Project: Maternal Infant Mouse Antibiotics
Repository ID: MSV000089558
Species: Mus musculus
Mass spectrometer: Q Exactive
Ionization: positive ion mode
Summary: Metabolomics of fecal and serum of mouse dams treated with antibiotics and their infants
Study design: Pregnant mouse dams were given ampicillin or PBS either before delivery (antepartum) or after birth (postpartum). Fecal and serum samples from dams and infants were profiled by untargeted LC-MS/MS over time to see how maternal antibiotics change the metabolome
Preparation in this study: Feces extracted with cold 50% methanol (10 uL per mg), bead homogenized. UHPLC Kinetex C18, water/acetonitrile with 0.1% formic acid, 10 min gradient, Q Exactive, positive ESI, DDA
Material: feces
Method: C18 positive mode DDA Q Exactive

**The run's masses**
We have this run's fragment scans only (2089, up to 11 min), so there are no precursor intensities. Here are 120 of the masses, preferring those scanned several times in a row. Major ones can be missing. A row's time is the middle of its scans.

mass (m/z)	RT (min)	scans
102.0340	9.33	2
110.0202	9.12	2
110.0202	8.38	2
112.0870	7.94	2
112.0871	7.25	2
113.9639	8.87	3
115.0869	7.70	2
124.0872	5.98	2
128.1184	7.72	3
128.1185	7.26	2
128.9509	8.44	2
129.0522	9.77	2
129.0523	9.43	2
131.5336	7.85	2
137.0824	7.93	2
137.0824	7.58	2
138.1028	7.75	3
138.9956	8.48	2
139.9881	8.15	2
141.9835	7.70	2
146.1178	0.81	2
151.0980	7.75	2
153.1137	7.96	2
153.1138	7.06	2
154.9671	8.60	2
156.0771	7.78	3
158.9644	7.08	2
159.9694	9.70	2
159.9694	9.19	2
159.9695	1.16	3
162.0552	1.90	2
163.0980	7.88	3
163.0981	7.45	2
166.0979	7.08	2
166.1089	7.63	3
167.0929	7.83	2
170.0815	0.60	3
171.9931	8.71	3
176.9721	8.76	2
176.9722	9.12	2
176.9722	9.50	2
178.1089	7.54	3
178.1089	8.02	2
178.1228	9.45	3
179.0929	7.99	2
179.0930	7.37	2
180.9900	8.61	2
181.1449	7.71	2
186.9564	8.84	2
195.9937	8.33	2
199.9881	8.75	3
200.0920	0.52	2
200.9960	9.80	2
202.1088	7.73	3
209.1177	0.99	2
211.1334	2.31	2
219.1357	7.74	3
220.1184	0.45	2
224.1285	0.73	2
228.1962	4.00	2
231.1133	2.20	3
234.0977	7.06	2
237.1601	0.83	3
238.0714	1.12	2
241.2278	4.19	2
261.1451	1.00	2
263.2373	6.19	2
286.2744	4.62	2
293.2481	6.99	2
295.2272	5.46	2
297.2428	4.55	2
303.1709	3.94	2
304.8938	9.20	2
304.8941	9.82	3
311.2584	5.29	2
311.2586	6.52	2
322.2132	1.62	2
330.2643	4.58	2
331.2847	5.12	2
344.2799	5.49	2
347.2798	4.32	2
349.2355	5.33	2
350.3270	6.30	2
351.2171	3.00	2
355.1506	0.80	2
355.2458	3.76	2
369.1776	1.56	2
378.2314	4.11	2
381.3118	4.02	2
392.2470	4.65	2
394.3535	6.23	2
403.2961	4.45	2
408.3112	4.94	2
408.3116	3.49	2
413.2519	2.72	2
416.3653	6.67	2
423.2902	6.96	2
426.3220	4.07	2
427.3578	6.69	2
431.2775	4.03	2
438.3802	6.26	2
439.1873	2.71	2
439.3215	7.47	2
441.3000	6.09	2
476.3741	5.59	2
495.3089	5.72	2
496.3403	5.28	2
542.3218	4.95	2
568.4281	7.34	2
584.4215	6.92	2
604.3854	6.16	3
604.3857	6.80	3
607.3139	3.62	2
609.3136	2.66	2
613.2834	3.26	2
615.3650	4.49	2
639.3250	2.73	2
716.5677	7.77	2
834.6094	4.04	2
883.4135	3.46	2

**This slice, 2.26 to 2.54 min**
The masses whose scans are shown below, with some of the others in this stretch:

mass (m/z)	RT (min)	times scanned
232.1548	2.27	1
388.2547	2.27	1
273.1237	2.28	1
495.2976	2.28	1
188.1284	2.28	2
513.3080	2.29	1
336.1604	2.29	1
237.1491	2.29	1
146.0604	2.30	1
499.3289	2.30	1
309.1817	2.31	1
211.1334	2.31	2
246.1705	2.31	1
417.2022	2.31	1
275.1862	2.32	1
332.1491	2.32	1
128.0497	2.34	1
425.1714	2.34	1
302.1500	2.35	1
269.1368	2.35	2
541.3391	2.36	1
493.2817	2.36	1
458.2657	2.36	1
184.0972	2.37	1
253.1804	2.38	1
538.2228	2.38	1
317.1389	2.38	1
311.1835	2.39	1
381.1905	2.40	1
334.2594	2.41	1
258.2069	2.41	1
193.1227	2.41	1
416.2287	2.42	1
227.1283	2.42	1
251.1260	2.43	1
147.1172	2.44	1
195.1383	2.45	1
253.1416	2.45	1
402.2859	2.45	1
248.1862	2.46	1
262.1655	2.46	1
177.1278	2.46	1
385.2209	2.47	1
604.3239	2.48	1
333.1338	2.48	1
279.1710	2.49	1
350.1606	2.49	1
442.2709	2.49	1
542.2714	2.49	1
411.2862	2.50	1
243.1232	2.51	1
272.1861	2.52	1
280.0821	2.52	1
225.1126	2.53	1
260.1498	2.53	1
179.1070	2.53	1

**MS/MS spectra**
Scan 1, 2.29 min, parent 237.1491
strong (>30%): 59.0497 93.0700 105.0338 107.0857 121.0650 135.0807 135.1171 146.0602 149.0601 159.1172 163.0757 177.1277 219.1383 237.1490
Composition C14H21O3+; not identified further.
Peak assignments: m/z 237.1490 C14H21O3+ precursor; m/z 219.1383 C14H19O2+ loss of H2O; m/z 177.1277 C12H17O+ loss of C2H4O2; m/z 163.0757 C10H11O2+ loss of C4H10O; m/z 159.1172 C12H15+ loss of C2H6O3; m/z 149.0601 C9H9O2+ loss of C5H12O; m/z 135.1171 C10H15+; m/z 135.0807 C9H11O+; m/z 121.0650 C8H9O+; m/z 107.0857 C8H11+; m/z 105.0338 C7H5O+; m/z 93.0700 C7H9+; m/z 59.0497 C3H7O+

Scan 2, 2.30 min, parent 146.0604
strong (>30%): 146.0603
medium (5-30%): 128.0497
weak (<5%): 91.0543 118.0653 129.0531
Composition C9H8NO+; not identified further.
Peak assignments: m/z 146.0603 C9H8NO+ precursor; m/z 128.0497 C9H6N+ loss of H2O; m/z 118.0653 C8H8N+ loss of CO; m/z 91.0543 C7H7+ loss of C2HNO

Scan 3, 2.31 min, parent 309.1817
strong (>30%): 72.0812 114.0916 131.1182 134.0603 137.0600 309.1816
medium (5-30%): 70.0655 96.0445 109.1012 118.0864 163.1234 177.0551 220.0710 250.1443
C16H25N2O4+; most likely C16H24N2O4 as [M+H]+. No structure assigned.
Structure candidates for C16H24N2O4 [M+H]+, most likely first: COc1cc(CCC(=O)NCCCCNC(C)=O)ccc1O (in silico): 22%; other: 78%
Peak assignments: m/z 309.1816 C16H25N2O4+ precursor; m/z 250.1443 C14H20NO3+ loss of C2H5NO; m/z 177.0551 C10H9O3+; m/z 163.1234 C10H15N2+; m/z 137.0600 C8H9O2+; m/z 134.0603 C8H8NO+; m/z 131.1182 C6H15N2O+; m/z 118.0864 C5H12NO2+; m/z 114.0916 C6H12NO+; m/z 109.1012 C8H13+; m/z 96.0445 C5H6NO+; m/z 72.0812 C4H10N+; m/z 70.0655 C4H8N+

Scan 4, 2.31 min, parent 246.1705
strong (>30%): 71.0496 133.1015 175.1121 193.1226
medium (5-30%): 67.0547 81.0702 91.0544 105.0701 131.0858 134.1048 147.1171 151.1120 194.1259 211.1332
C12H24NO4+; most likely C12H20O4 as [M+NH4]+. No structure assigned.
Structure candidates for C12H20O4 [M+NH4]+, most likely first: 11-hydroxy-9,10-dihydrojasmonic acid, CC(O)CCCC1C(=O)CCC1CC(=O)O: 19%; 12-hydroxy-9,10-dihydrojasmonic acid, O=C(O)CC1CCC(=O)C1CCCCCO: 3%; other: 78%
Peak assignments: m/z 211.1332 C12H19O3+ loss of H2O + NH3; m/z 193.1226 C12H17O2+ loss of 2 H2O + NH3; m/z 175.1121 C12H15O+; m/z 151.1120 C10H15O+; m/z 147.1171 C11H15+; m/z 133.1015 C10H13+; m/z 131.0858 C10H11+; m/z 105.0701 C8H9+; m/z 91.0544 C7H7+; m/z 81.0702 C6H9+; m/z 71.0496 C4H7O+; m/z 67.0547 C5H7+

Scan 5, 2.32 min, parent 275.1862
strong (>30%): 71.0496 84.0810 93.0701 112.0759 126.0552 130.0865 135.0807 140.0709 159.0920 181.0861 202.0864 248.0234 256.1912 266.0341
Small ions: 159.0920 C10H11N2+, 112.0759 C6H10NO+, 84.0810 C5H10N+, 71.0496 C4H7O+. Formula: undetermined. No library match.

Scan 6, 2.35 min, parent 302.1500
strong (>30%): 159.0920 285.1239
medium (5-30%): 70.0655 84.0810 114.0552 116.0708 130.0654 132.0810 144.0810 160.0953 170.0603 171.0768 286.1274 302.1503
Tentative: trp-pro (C16H19N3O3, [M+H]+), NC(Cc1c[nH]c2ccccc12)C(=O)N1CCCC1C(=O)O, or a close isomer.
Peak assignments: m/z 302.1503 C16H20N3O3+ precursor; m/z 285.1239 C16H17N2O3+ loss of NH3; m/z 170.0603 C11H8NO+; m/z 159.0920 C10H11N2+; m/z 144.0810 C10H10N+; m/z 132.0810 C9H10N+

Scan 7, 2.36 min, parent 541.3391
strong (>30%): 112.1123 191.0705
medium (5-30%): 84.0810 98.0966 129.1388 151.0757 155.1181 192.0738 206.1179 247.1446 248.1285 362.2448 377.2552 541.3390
C30H45N4O5+; most likely C30H44N4O5 as [M+H]+. No structure assigned.
Peak assignments: m/z 541.3390 C30H45N4O5+ precursor; m/z 377.2552 C20H33N4O3+; m/z 362.2448 C20H32N3O3+; m/z 248.1285 C14H18NO3+; m/z 247.1446 C14H19N2O2+; m/z 206.1179 C12H16NO2+; m/z 191.0705 C11H11O3+; m/z 155.1181 C8H15N2O+; m/z 151.0757 C9H11O2+; m/z 129.1388 C7H17N2+; m/z 112.1123 C7H14N+; m/z 98.0966 C6H12N+; m/z 84.0810 C5H10N+

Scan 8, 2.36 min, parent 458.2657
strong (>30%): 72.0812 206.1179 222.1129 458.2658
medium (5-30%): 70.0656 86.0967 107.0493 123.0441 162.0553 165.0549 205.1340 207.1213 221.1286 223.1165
C25H36N3O5+; most likely C25H35N3O5 as [M+H]+. No structure assigned.
Structure candidates for C25H35N3O5 [M+H]+, most likely first: NCCCCN(CCCNC(=O)CCc1ccc(O)cc1)C(=O)CCc1ccc(O)c(O)c1 (in silico): 10%; NCCCCN(CCCNC(=O)CCc1ccc(O)c(O)c1)C(=O)CCc1ccc(O)cc1 (in silico): 6%; other: 84%
Peak assignments: m/z 458.2658 C25H36N3O5+ precursor; m/z 222.1129 C12H16NO3+; m/z 221.1286 C12H17N2O2+; m/z 206.1179 C12H16NO2+; m/z 205.1340 C12H17N2O+; m/z 165.0549 C9H9O3+; m/z 162.0553 C9H8NO2+; m/z 123.0441 C7H7O2+; m/z 107.0493 C7H7O+; m/z 86.0967 C5H12N+; m/z 72.0812 C4H10N+; m/z 70.0656 C4H8N+

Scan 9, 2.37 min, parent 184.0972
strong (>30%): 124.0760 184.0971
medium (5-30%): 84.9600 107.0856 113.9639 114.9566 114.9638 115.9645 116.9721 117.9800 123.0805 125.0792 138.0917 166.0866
C9H14NO3+; most likely C9H13NO3 as [M+H]+. No structure assigned.
Structure candidates for C9H13NO3 [M+H]+, most likely first: CC1(C)OC(=O)C2C(=O)NCCC21: 7%; O=C(O)CC12CCCN1C(=O)CC2 (in silico): 4%; other: 89%
Peak assignments: m/z 184.0971 C9H14NO3+ precursor; m/z 166.0866 C9H12NO2+ loss of H2O; m/z 138.0917 C8H12NO+ loss of CH2O2; m/z 124.0760 C7H10NO+ loss of C2H4O2; m/z 123.0805 C8H11O+ loss of CH3NO2; m/z 107.0856 C8H11+ loss of CH3NO3

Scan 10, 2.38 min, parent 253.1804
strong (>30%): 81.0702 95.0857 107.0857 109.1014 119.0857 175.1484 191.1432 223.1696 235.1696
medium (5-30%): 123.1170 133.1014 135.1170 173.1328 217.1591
C15H25O3+; most likely C15H24O3 as [M+H]+. No structure assigned.
Peak assignments: m/z 235.1696 C15H23O2+ loss of H2O; m/z 223.1696 C14H23O2+ loss of CH2O; m/z 217.1591 C15H21O+ loss of 2 H2O; m/z 191.1432 C13H19O+ loss of C2H6O2; m/z 175.1484 C13H19+ loss of C2H6O3; m/z 173.1328 C13H17+; m/z 135.1170 C10H15+; m/z 133.1014 C10H13+; m/z 123.1170 C9H15+; m/z 119.0857 C9H11+; m/z 109.1014 C8H13+; m/z 107.0857 C8H11+; m/z 95.0857 C7H11+; m/z 81.0702 C6H9+

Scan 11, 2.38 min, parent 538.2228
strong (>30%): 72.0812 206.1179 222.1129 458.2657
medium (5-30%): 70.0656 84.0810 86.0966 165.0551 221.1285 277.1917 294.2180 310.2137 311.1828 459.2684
C25H36N3O8S+; most likely C25H35N3O8S as [M+H]+. No structure assigned.
Peak assignments: m/z 458.2657 C25H36N3O5+ loss of SO3; m/z 310.2137 C16H28N3O3+; m/z 294.2180 C16H28N3O2+; m/z 277.1917 C16H25N2O2+; m/z 222.1129 C12H16NO3+; m/z 221.1285 C12H17N2O2+; m/z 206.1179 C12H16NO2+; m/z 165.0551 C9H9O3+; m/z 86.0966 C5H12N+; m/z 84.0810 C5H10N+; m/z 72.0812 C4H10N+; m/z 70.0656 C4H8N+

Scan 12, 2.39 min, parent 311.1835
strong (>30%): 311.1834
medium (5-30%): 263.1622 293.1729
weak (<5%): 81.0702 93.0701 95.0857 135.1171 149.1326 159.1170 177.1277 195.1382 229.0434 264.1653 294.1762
C15H28NaO5+; most likely C15H28O5 as [M+Na]+. No structure assigned.
Peak assignments: m/z 311.1834 C15H28NaO5+ precursor; m/z 293.1729 C15H26NaO4+ loss of H2O; m/z 263.1622 C14H24NaO3+ loss of CH4O2; m/z 195.1382 C12H19O2+; m/z 177.1277 C12H17O+; m/z 159.1170 C12H15+; m/z 149.1326 C11H17+; m/z 135.1171 C10H15+; m/z 95.0857 C7H11+; m/z 93.0701 C7H9+; m/z 81.0702 C6H9+

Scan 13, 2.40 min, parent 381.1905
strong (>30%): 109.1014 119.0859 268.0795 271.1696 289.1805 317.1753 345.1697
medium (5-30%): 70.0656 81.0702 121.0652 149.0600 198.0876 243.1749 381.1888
Mass differences fit 2 H2O to 345.1697, CH2O2 + H2O to 317.1753. Small ions: 121.0652 C8H9O+, 119.0859 C9H11+, 109.1014 C8H13+, 81.0702 C6H9+, 70.0656 C4H8N+. Formula: undetermined. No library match.

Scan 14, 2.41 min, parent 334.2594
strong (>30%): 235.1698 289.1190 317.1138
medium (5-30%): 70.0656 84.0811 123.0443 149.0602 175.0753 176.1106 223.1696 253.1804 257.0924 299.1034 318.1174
Ion formula probably C17H36NO5+. This spectrum alone may not be enough to confirm it. Some main peaks are unassigned, so the spectrum may be mixed.

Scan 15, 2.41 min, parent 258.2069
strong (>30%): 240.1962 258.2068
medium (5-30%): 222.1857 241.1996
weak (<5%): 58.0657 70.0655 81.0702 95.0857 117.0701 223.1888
C14H28NO3+; most likely C14H27NO3 as [M+H]+. No structure assigned.
Structure candidates for C14H27NO3 [M+H]+, most likely first: CC1NC(CCCCCCCC(=O)O)CCC1O: 21%; other: 79%
Peak assignments: m/z 258.2068 C14H28NO3+ precursor; m/z 240.1962 C14H26NO2+ loss of H2O; m/z 222.1857 C14H24NO+ loss of 2 H2O; m/z 95.0857 C7H11+; m/z 70.0655 C4H8N+

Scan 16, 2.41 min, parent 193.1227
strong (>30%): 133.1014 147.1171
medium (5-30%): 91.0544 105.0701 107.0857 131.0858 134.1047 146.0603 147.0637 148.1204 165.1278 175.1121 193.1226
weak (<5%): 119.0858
Composition C12H17O2+; not identified further.
Peak assignments: m/z 193.1226 C12H17O2+ precursor; m/z 175.1121 C12H15O+ loss of H2O; m/z 165.1278 C11H17O+ loss of CO; m/z 147.1171 C11H15+ loss of CH2O2; m/z 133.1014 C10H13+ loss of C2H4O2; m/z 131.0858 C10H11+ loss of C2H6O2; m/z 119.0858 C9H11+ loss of C3H6O2; m/z 107.0857 C8H11+ loss of C4H6O2; m/z 105.0701 C8H9+ loss of C4H8O2; m/z 91.0544 C7H7+

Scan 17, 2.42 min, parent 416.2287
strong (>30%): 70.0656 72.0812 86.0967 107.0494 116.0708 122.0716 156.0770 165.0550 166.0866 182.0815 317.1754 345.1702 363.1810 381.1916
Ion formula probably C20H34NO8+.
Peak assignments: m/z 381.1916 C20H29O7+ loss of H2O + NH3; m/z 363.1810 C20H27O6+ loss of 2 H2O + NH3; m/z 345.1702 C20H25O5+; m/z 317.1754 C19H25O4+; m/z 182.0815 C9H12NO3+; m/z 166.0866 C9H12NO2+; m/z 165.0550 C9H9O3+; m/z 107.0494 C7H7O+

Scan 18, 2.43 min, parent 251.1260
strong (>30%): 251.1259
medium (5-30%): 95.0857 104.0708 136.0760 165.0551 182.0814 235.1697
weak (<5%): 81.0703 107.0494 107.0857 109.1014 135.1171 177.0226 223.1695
C12H20NaO4+; most likely C12H20O4 as [M+Na]+. No structure assigned.

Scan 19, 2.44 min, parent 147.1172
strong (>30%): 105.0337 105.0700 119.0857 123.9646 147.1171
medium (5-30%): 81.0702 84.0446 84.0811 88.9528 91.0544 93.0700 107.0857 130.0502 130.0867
Mass differences fit C2H4 to 119.0857, C3H6 to 105.0700, C4H8 to 91.0544. Small ions: 119.0857 C9H11+, 107.0857 C8H11+, 105.0700 C8H9+, 93.0700 C7H9+, 91.0544 C7H7+, 81.0702 C6H9+. Formula: undetermined. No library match.

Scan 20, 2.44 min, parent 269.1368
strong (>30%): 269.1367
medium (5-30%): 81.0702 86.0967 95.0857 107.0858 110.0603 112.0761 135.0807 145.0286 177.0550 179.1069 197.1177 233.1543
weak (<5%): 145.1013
Small ions: 145.1013 C11H13+, 135.0807 C9H11O+, 112.0761 C6H10NO+, 110.0603 C6H8NO+, 107.0858 C8H11+, 95.0857 C7H11+, 86.0967 C5H12N+, 81.0702 C6H9+. Formula: undetermined. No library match.

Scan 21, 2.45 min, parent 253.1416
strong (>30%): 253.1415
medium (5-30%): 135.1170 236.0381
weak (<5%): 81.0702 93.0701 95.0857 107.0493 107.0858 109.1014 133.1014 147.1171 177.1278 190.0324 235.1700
Ion formula probably C12H22NaO4+.
Structure candidates for C12H22O4 [M+Na]+, most likely first: Dodecanedioic acid, O=C(O)CCCCCCCCCCC(=O)O: 11%; other: 89%
Peak assignments: m/z 253.1415 C12H22NaO4+ precursor; m/z 177.1278 C12H17O+; m/z 147.1171 C11H15+; m/z 135.1170 C10H15+; m/z 133.1014 C10H13+; m/z 109.1014 C8H13+; m/z 107.0858 C8H11+; m/z 107.0493 C7H7O+; m/z 95.0857 C7H11+; m/z 93.0701 C7H9+; m/z 81.0702 C6H9+

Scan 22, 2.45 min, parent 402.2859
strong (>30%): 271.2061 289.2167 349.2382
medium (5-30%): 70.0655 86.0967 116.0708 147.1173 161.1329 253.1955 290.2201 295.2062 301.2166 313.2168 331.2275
Tentative formulas, best first: C21H40NO6+ 0.57. If C21H40NO6+: peaks explained: 349.2382 C21H33O4+, 331.2275 C21H31O3+, 313.2168 C21H29O2+, 301.2166 C20H29O2+, 289.2167 C19H29O2+, 271.2061 C19H27O+, 253.1955 C19H25+, 161.1329 C12H17+, 147.1173 C11H15+. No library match.

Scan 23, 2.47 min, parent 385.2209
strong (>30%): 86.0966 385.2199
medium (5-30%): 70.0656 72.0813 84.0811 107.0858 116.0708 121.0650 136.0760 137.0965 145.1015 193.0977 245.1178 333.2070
Small ions: 145.1015 C11H13+, 137.0965 C9H13O+, 136.0760 C8H10NO+, 121.0650 C8H9O+, 116.0708 C5H10NO2+, 107.0858 C8H11+, 86.0966 C5H12N+, 84.0811 C5H10N+, 72.0813 C4H10N+, 70.0656 C4H8N+. Formula: undetermined. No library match.

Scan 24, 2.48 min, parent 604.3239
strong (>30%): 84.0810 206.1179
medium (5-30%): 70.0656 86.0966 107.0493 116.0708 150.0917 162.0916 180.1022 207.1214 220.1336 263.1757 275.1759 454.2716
Small ions: 150.0917 C9H12NO+, 116.0708 C5H10NO2+, 107.0493 C7H7O+, 86.0966 C5H12N+, 84.0810 C5H10N+, 70.0656 C4H8N+. Tentative formulas, best first: C31H46N3O9+ 0.43. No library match.

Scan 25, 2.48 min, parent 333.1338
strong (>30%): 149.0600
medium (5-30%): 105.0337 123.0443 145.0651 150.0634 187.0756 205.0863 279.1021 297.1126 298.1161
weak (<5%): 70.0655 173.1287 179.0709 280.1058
Ion formula probably C18H21O6+.
Peak assignments: m/z 297.1126 C18H17O4+ loss of 2 H2O; m/z 279.1021 C18H15O3+ loss of 3 H2O; m/z 205.0863 C12H13O3+; m/z 187.0756 C12H11O2+; m/z 149.0600 C9H9O2+; m/z 145.0651 C10H9O+; m/z 123.0443 C7H7O2+; m/z 105.0337 C7H5O+

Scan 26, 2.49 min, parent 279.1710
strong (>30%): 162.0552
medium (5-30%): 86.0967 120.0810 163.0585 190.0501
Tentatively H-Leu-Phe-OH, CC(C)CC(N)C(=O)NC(Cc1ccccc1)C(=O)O or a related isomer (C15H22N2O3, [M+H]+). Class: Carboxylic acids and derivatives.
Structure candidates for C15H22N2O3 [M+H]+, most likely first: H-Leu-Phe-OH, CC(C)CC(N)C(=O)NC(Cc1ccccc1)C(=O)O: 18%; other: 82%
Peak assignments: m/z 162.0552 C9H8NO2+; m/z 120.0810 C8H10N+; m/z 86.0967 C5H12N+

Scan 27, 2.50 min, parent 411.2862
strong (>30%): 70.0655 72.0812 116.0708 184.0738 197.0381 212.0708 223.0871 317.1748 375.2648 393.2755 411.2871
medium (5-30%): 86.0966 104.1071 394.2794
Mass differences fit H2O to 393.2755, 2 H2O to 375.2648. Small ions: 116.0708 C5H10NO2+, 104.1071 C5H14NO+, 86.0966 C5H12N+, 72.0812 C4H10N+, 70.0655 C4H8N+. Formula: undetermined. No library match.

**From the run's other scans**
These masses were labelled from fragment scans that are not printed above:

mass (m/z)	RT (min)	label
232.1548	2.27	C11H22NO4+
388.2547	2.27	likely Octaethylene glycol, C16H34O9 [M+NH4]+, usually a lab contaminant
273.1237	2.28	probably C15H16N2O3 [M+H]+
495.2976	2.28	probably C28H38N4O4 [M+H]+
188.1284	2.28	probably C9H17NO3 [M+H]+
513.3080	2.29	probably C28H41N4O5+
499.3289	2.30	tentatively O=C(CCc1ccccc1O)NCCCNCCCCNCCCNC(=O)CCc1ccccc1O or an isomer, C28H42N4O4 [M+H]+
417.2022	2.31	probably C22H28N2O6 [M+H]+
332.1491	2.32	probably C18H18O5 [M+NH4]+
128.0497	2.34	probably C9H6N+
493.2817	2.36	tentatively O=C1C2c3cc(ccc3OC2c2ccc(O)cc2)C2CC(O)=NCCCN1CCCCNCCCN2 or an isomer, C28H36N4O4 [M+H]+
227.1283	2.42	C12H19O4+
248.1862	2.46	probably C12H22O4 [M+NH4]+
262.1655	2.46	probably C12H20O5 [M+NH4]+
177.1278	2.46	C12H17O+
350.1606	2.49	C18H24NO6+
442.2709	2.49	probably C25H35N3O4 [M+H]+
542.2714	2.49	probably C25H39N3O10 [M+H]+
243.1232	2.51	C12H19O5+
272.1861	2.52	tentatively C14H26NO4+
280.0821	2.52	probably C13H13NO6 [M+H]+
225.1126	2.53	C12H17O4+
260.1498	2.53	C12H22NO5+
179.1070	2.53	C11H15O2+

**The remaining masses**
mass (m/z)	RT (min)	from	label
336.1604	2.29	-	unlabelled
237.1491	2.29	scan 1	C14H21O3+
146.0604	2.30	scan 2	C9H8NO+
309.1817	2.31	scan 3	probably C16H24N2O4 [M+H]+
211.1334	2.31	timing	probably [M+H-H2O]+ of the molecule that gives 246.1705 (C12H20O4)
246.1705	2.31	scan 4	probably C12H20O4 [M+NH4]+
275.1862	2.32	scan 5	unlabelled
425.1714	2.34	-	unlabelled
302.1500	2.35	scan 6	tentatively trp-pro or an isomer, C16H19N3O3 [M+H]+
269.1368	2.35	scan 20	unlabelled
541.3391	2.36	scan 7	probably C30H44N4O5 [M+H]+
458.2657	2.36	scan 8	probably C25H35N3O5 [M+H]+
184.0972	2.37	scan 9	probably C9H13NO3 [M+H]+
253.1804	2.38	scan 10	probably C15H24O3 [M+H]+
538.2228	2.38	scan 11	probably C25H35N3O8S [M+H]+
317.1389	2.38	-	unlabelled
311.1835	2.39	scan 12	probably C15H28O5 [M+Na]+
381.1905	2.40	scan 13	unlabelled
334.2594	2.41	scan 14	tentatively C17H36NO5+ (the spectrum may be mixed)
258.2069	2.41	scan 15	probably C14H27NO3 [M+H]+
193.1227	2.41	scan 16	C12H17O2+
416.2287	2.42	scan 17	tentatively C20H34NO8+
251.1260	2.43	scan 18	probably C12H20O4 [M+Na]+
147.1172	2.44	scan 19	unlabelled
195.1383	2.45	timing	probably [M+H-2H2O]+ of the molecule that gives 248.1862 (C12H22O4)
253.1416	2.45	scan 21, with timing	probably [M+Na]+ of the molecule that gives 248.1862 (C12H22O4)
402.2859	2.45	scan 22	unlabelled
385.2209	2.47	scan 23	unlabelled
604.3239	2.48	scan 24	unlabelled
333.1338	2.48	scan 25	tentatively C18H21O6+
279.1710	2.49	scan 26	tentatively H-Leu-Phe-OH or an isomer, C15H22N2O3 [M+H]+
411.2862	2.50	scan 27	unlabelled

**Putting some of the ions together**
- At 2.31 min, 2 masses probably come from one molecule, C12H20O4: 246.1705 [M+NH4]+ and 211.1334 [M+H-H2O]+.
- At 2.46 min, 3 masses probably come from one molecule, C12H22O4: 248.1862 [M+NH4]+, 253.1416 [M+Na]+ and 195.1383 [M+H-2H2O]+.